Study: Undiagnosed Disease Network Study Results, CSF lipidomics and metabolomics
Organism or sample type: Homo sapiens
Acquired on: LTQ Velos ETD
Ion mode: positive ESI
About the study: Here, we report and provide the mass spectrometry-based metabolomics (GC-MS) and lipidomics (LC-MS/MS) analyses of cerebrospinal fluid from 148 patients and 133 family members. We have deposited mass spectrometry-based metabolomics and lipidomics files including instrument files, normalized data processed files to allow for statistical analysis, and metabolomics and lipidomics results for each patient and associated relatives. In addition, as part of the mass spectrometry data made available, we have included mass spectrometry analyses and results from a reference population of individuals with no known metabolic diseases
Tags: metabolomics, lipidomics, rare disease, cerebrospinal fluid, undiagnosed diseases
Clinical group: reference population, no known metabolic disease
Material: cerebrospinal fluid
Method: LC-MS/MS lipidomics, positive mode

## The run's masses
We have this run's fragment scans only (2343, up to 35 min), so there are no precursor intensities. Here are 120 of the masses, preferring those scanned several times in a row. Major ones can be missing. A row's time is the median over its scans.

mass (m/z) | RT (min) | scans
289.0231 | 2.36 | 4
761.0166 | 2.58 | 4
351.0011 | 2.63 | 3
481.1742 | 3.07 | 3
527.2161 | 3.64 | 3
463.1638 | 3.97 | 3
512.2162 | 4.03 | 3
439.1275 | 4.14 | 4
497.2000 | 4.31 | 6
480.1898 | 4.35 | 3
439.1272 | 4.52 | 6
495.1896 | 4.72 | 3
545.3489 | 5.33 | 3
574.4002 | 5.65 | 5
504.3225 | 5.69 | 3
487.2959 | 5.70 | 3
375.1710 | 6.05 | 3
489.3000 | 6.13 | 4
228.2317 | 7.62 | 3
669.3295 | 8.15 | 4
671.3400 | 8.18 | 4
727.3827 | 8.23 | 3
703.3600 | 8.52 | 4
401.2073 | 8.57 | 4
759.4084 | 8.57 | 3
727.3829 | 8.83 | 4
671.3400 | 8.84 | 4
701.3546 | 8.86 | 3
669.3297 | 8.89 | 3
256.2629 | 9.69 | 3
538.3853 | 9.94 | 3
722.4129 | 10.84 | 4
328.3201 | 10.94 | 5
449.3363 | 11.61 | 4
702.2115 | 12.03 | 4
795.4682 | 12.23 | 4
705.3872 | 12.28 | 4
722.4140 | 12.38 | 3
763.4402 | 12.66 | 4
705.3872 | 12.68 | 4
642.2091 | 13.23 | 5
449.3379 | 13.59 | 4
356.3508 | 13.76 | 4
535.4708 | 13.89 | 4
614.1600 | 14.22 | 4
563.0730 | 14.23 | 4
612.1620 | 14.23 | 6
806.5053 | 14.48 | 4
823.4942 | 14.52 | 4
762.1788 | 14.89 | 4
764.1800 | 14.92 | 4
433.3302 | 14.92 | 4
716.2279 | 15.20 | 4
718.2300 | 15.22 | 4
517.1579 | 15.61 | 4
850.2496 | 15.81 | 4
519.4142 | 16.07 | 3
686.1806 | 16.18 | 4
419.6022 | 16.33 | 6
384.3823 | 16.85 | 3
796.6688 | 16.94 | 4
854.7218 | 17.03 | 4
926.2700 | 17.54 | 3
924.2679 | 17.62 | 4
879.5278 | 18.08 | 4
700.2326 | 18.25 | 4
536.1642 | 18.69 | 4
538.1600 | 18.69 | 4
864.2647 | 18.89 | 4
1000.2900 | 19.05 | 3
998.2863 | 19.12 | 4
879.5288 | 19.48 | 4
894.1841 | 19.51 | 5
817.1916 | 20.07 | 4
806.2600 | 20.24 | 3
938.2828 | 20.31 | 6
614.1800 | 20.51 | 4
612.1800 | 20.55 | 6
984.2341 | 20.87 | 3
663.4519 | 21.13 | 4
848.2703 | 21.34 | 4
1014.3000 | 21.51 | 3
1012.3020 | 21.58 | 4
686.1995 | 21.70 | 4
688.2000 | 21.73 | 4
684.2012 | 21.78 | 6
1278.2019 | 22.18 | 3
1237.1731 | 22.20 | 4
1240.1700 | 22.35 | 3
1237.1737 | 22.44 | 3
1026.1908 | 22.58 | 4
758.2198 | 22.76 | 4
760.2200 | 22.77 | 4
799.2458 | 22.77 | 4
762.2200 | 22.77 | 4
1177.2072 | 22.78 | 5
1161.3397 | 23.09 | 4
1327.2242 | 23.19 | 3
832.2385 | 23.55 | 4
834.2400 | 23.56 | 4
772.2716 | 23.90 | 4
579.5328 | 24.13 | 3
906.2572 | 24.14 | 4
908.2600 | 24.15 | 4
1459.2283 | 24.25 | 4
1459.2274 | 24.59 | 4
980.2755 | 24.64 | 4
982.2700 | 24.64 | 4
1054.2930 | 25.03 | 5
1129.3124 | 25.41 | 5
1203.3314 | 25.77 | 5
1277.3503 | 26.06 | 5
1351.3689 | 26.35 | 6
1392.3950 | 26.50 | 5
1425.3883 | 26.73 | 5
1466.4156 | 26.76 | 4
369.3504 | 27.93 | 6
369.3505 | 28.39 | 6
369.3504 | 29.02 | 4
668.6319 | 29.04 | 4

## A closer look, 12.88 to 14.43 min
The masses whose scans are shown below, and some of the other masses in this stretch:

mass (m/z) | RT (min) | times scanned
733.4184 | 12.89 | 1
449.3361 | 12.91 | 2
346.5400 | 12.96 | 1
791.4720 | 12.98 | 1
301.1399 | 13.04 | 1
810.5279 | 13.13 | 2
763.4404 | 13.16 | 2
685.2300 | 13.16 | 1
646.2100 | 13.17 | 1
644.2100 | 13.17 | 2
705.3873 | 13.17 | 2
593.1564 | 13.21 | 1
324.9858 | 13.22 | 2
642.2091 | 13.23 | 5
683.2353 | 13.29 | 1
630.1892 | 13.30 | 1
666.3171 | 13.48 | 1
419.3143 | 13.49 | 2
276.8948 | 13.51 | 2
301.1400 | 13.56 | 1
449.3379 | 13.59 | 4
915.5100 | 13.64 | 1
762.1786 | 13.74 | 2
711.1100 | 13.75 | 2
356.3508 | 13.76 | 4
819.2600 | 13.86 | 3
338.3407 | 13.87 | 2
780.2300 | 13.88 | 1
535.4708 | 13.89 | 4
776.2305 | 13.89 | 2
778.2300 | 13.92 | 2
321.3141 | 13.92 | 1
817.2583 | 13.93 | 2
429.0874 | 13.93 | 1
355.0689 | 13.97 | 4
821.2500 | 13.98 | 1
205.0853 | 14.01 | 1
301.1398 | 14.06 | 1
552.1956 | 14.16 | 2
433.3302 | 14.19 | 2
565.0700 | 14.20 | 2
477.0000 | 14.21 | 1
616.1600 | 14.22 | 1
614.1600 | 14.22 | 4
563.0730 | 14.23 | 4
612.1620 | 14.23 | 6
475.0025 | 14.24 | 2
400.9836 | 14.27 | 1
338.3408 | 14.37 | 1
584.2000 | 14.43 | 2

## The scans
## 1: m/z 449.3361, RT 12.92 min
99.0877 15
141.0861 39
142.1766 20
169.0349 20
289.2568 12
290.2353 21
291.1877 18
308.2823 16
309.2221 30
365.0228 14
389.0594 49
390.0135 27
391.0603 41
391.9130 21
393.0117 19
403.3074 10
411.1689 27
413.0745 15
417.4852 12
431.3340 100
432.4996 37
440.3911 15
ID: Ion formula probably C26H45N2O4+. A better scan would help confirm this. Some main peaks are unassigned, so the spectrum may be mixed.

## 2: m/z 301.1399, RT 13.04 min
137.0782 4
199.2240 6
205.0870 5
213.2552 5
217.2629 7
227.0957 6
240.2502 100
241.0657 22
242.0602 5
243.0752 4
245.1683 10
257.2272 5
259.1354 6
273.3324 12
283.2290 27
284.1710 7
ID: Ion formula C16H22NaO4+; adduct and structure open. A better scan would help confirm this.

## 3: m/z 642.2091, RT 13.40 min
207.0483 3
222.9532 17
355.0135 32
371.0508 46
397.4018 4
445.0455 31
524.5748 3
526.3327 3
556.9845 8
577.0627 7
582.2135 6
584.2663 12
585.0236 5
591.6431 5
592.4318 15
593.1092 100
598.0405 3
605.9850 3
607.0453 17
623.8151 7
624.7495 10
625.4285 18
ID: Reads as siloxane background ion. A better scan would help confirm this. Confidence 0.93.

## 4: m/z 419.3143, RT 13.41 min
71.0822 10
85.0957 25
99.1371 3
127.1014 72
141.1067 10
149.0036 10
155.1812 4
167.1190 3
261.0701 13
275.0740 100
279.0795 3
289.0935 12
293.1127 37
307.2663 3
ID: Ion formula C26H43O4+; adduct and structure open. A better scan would help confirm this. Some main peaks are unassigned, so the spectrum may be mixed.

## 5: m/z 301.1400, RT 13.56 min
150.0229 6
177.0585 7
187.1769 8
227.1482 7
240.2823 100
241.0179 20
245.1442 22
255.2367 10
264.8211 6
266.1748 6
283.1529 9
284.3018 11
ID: Ion formula C16H22NaO4+; adduct and structure open. Another ion of the same compound would help confirm this.

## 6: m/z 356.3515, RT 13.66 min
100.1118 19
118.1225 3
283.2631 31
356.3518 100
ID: [M+H]+ of C22H45NO2; probably 2-(diethylamino)ethyl hexadecanoate, CCCCCCCCCCCCCCCC(=O)OCCN(CC)CC or a near isomer. Confidence 0.75. Class: Fatty Acyls.
Assigned peaks:
- m/z 356.3518 C22H46NO2+ precursor
- m/z 283.2631 C18H35O2+ (loss of C4H11N)
- m/z 118.1225 C6H16NO+
- m/z 100.1118 C6H14N+

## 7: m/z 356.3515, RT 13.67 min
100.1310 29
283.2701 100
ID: Ion formula C22H46NO2+; adduct and structure open. A better scan would help confirm this. Some main peaks are unassigned, so the spectrum may be mixed.

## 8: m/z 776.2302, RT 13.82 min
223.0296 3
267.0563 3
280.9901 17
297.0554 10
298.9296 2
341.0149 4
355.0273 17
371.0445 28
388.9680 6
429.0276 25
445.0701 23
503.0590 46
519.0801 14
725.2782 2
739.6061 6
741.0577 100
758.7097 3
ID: Reads as siloxane background ion. A better scan would help confirm this. Confidence 0.93.

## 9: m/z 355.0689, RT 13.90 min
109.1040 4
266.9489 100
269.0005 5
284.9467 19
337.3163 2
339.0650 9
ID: Reads as siloxane background ion. A better scan would help confirm this. Confidence 0.93.

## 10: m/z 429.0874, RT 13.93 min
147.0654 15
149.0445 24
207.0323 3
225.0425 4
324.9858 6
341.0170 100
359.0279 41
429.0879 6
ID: Reads as siloxane background ion. Confidence 0.95.

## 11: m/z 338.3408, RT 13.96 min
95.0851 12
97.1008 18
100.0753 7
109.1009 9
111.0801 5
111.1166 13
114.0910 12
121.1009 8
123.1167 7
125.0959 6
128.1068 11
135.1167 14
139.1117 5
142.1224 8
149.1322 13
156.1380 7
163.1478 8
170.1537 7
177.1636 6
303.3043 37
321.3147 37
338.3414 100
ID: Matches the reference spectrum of FA 22:1 amide: C22H43NO, ion [M+H]+. Class: fatty acid amide.
Assigned peaks:
- m/z 338.3414 C22H44NO+ precursor
- m/z 321.3147 C22H41O+ (loss of NH3)
- m/z 303.3043 C22H39+ (loss of H2O + NH3)
- m/z 177.1636 C13H21+
- m/z 170.1537 C10H20NO+ (loss of C12H24)
- m/z 163.1478 C12H19+
- m/z 156.1380 C9H18NO+ (loss of C13H26)
- m/z 149.1322 C11H17+
- m/z 142.1224 C8H16NO+ (loss of C14H28)
- m/z 139.1117 C9H15O+ (loss of C13H29N)
- m/z 135.1167 C10H15+
- m/z 128.1068 C7H14NO+
- m/z 123.1167 C9H15+
- m/z 121.1009 C9H13+
- m/z 114.0910 C6H12NO+
- m/z 111.1166 C8H15+
- m/z 109.1009 C8H13+
- m/z 97.1008 C7H13+

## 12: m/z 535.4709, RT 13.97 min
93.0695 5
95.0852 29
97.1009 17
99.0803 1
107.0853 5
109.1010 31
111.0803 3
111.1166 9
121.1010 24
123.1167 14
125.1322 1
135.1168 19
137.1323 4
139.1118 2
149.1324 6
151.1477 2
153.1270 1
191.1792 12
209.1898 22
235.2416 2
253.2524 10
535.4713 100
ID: Ion formula C34H63O4+; adduct and structure open. Confidence 0.95. Class: Glycerolipids.
Assigned peaks:
- m/z 535.4713 C34H63O4+ precursor
- m/z 253.2524 C17H33O+
- m/z 235.2416 C17H31+
- m/z 209.1898 C14H25O+
- m/z 191.1792 C14H23+
- m/z 153.1270 C10H17O+
- m/z 151.1477 C11H19+
- m/z 149.1324 C11H17+
- m/z 139.1118 C9H15O+
- m/z 137.1323 C10H17+
- m/z 135.1168 C10H15+
- m/z 125.1322 C9H17+
- m/z 123.1167 C9H15+
- m/z 121.1010 C9H13+
- m/z 111.1166 C8H15+
- m/z 111.0803 C7H11O+
- m/z 109.1010 C8H13+
- m/z 107.0853 C8H11+
- m/z 97.1009 C7H13+
- m/z 95.0852 C7H11+
- m/z 93.0695 C7H9+

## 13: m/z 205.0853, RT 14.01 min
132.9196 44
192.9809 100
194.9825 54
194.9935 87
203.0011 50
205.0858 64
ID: Ion formula C12H13O3+; adduct and structure open. A better scan would help confirm this.

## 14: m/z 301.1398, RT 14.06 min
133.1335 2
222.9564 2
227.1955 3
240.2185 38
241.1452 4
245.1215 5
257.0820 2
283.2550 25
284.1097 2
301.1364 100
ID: Ion formula C16H22NaO4+; adduct and structure open. Another ion of the same compound would help confirm this.

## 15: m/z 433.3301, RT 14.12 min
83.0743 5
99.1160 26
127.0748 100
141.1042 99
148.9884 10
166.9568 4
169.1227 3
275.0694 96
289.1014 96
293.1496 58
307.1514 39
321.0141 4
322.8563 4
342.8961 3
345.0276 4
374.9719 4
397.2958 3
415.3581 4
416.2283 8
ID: Ion formula probably C27H45O4+. A better scan would help confirm this. Some main peaks are unassigned, so the spectrum may be mixed.

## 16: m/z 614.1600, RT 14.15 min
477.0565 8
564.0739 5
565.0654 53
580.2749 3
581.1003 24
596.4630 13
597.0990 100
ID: Reads as siloxane background ion. A better scan would help confirm this. Confidence 0.93.

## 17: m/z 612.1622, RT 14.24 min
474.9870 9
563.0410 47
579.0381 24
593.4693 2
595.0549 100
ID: Reads as siloxane background ion. A better scan would help confirm this. Confidence 0.93.

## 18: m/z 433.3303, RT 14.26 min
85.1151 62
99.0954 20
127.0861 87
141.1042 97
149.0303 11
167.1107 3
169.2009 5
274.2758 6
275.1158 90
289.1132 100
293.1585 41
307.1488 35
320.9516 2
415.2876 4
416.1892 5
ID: Ion formula probably C27H45O4+. A better scan would help confirm this. Some main peaks are unassigned, so the spectrum may be mixed.

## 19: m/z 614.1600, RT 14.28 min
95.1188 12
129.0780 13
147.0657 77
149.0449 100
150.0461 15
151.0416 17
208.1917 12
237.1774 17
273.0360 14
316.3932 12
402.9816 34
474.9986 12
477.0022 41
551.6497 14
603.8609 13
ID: Reads as siloxane background ion. Confidence 0.95.

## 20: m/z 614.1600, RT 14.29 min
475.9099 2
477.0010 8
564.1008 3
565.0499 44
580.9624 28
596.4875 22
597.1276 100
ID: Reads as siloxane background ion. A better scan would help confirm this. Confidence 0.93.

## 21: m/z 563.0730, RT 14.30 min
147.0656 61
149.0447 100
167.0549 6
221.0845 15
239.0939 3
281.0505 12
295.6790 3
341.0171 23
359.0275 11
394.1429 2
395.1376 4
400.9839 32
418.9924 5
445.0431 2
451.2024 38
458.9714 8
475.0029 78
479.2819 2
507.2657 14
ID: Reads as siloxane background ion. Confidence 0.95.

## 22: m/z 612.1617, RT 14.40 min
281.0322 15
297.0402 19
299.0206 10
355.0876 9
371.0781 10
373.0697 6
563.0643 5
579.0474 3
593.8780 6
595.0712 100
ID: Reads as siloxane background ion. A better scan would help confirm this. Confidence 0.93.

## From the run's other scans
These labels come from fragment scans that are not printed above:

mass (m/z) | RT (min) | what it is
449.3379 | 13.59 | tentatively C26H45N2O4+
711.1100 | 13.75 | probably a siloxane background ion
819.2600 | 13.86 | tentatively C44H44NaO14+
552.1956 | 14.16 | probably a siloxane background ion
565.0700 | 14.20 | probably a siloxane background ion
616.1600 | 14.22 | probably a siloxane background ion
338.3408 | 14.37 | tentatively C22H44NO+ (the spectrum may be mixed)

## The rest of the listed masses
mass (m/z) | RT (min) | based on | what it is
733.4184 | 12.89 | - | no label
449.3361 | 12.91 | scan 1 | tentatively C26H45N2O4+ (the spectrum may be mixed)
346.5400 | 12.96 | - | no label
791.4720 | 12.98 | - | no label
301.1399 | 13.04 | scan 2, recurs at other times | probably C16H22NaO4+ (perhaps background, or a peak's tail)
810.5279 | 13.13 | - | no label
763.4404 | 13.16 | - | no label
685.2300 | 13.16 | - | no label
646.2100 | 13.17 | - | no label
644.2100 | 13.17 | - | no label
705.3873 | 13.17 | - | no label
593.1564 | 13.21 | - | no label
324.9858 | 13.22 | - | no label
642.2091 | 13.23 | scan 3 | probably a siloxane background ion
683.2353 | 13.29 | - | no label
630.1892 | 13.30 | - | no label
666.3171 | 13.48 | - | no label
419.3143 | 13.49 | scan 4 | probably C26H43O4+ (the spectrum may be mixed)
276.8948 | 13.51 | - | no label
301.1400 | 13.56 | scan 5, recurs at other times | probably C16H22NaO4+ (perhaps background, or a peak's tail)
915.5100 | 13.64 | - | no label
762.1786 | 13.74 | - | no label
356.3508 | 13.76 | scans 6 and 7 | likely 2-(diethylamino)ethyl hexadecanoate or an isomer, C22H45NO2 [M+H]+, usually a lab contaminant
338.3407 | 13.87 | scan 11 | putatively FA 22:1 amide, C22H43NO [M+H]+, usually a lab contaminant
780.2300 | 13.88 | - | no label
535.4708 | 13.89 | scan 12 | C34H63O4+
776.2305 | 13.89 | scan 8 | probably a siloxane background ion
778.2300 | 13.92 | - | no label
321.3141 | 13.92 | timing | probably [M+H-NH3]+ of the molecule that gives 338.3407 (putatively FA 22:1 amide), usually a lab contaminant
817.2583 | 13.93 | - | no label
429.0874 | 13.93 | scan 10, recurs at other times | probably a siloxane background ion (perhaps background, or a peak's tail)
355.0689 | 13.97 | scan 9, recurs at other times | probably a siloxane background ion (perhaps background, or a peak's tail)
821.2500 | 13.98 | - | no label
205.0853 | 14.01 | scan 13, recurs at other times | probably C12H13O3+ (perhaps background, or a peak's tail)
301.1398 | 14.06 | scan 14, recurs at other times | probably C16H22NaO4+ (perhaps background, or a peak's tail)
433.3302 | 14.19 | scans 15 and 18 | tentatively C27H45O4+ (the spectrum may be mixed)
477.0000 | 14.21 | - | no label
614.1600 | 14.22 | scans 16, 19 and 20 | probably a siloxane background ion
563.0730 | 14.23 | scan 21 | probably a siloxane background ion
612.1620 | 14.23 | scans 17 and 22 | probably a siloxane background ion
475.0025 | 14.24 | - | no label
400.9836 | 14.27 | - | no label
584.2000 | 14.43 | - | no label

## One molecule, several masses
- At 13.87 min, 2 masses probably come from one molecule, putatively FA 22:1 amide (C22H43NO), usually a lab contaminant: 338.3407 [M+H]+ and 321.3141 [M+H-NH3]+.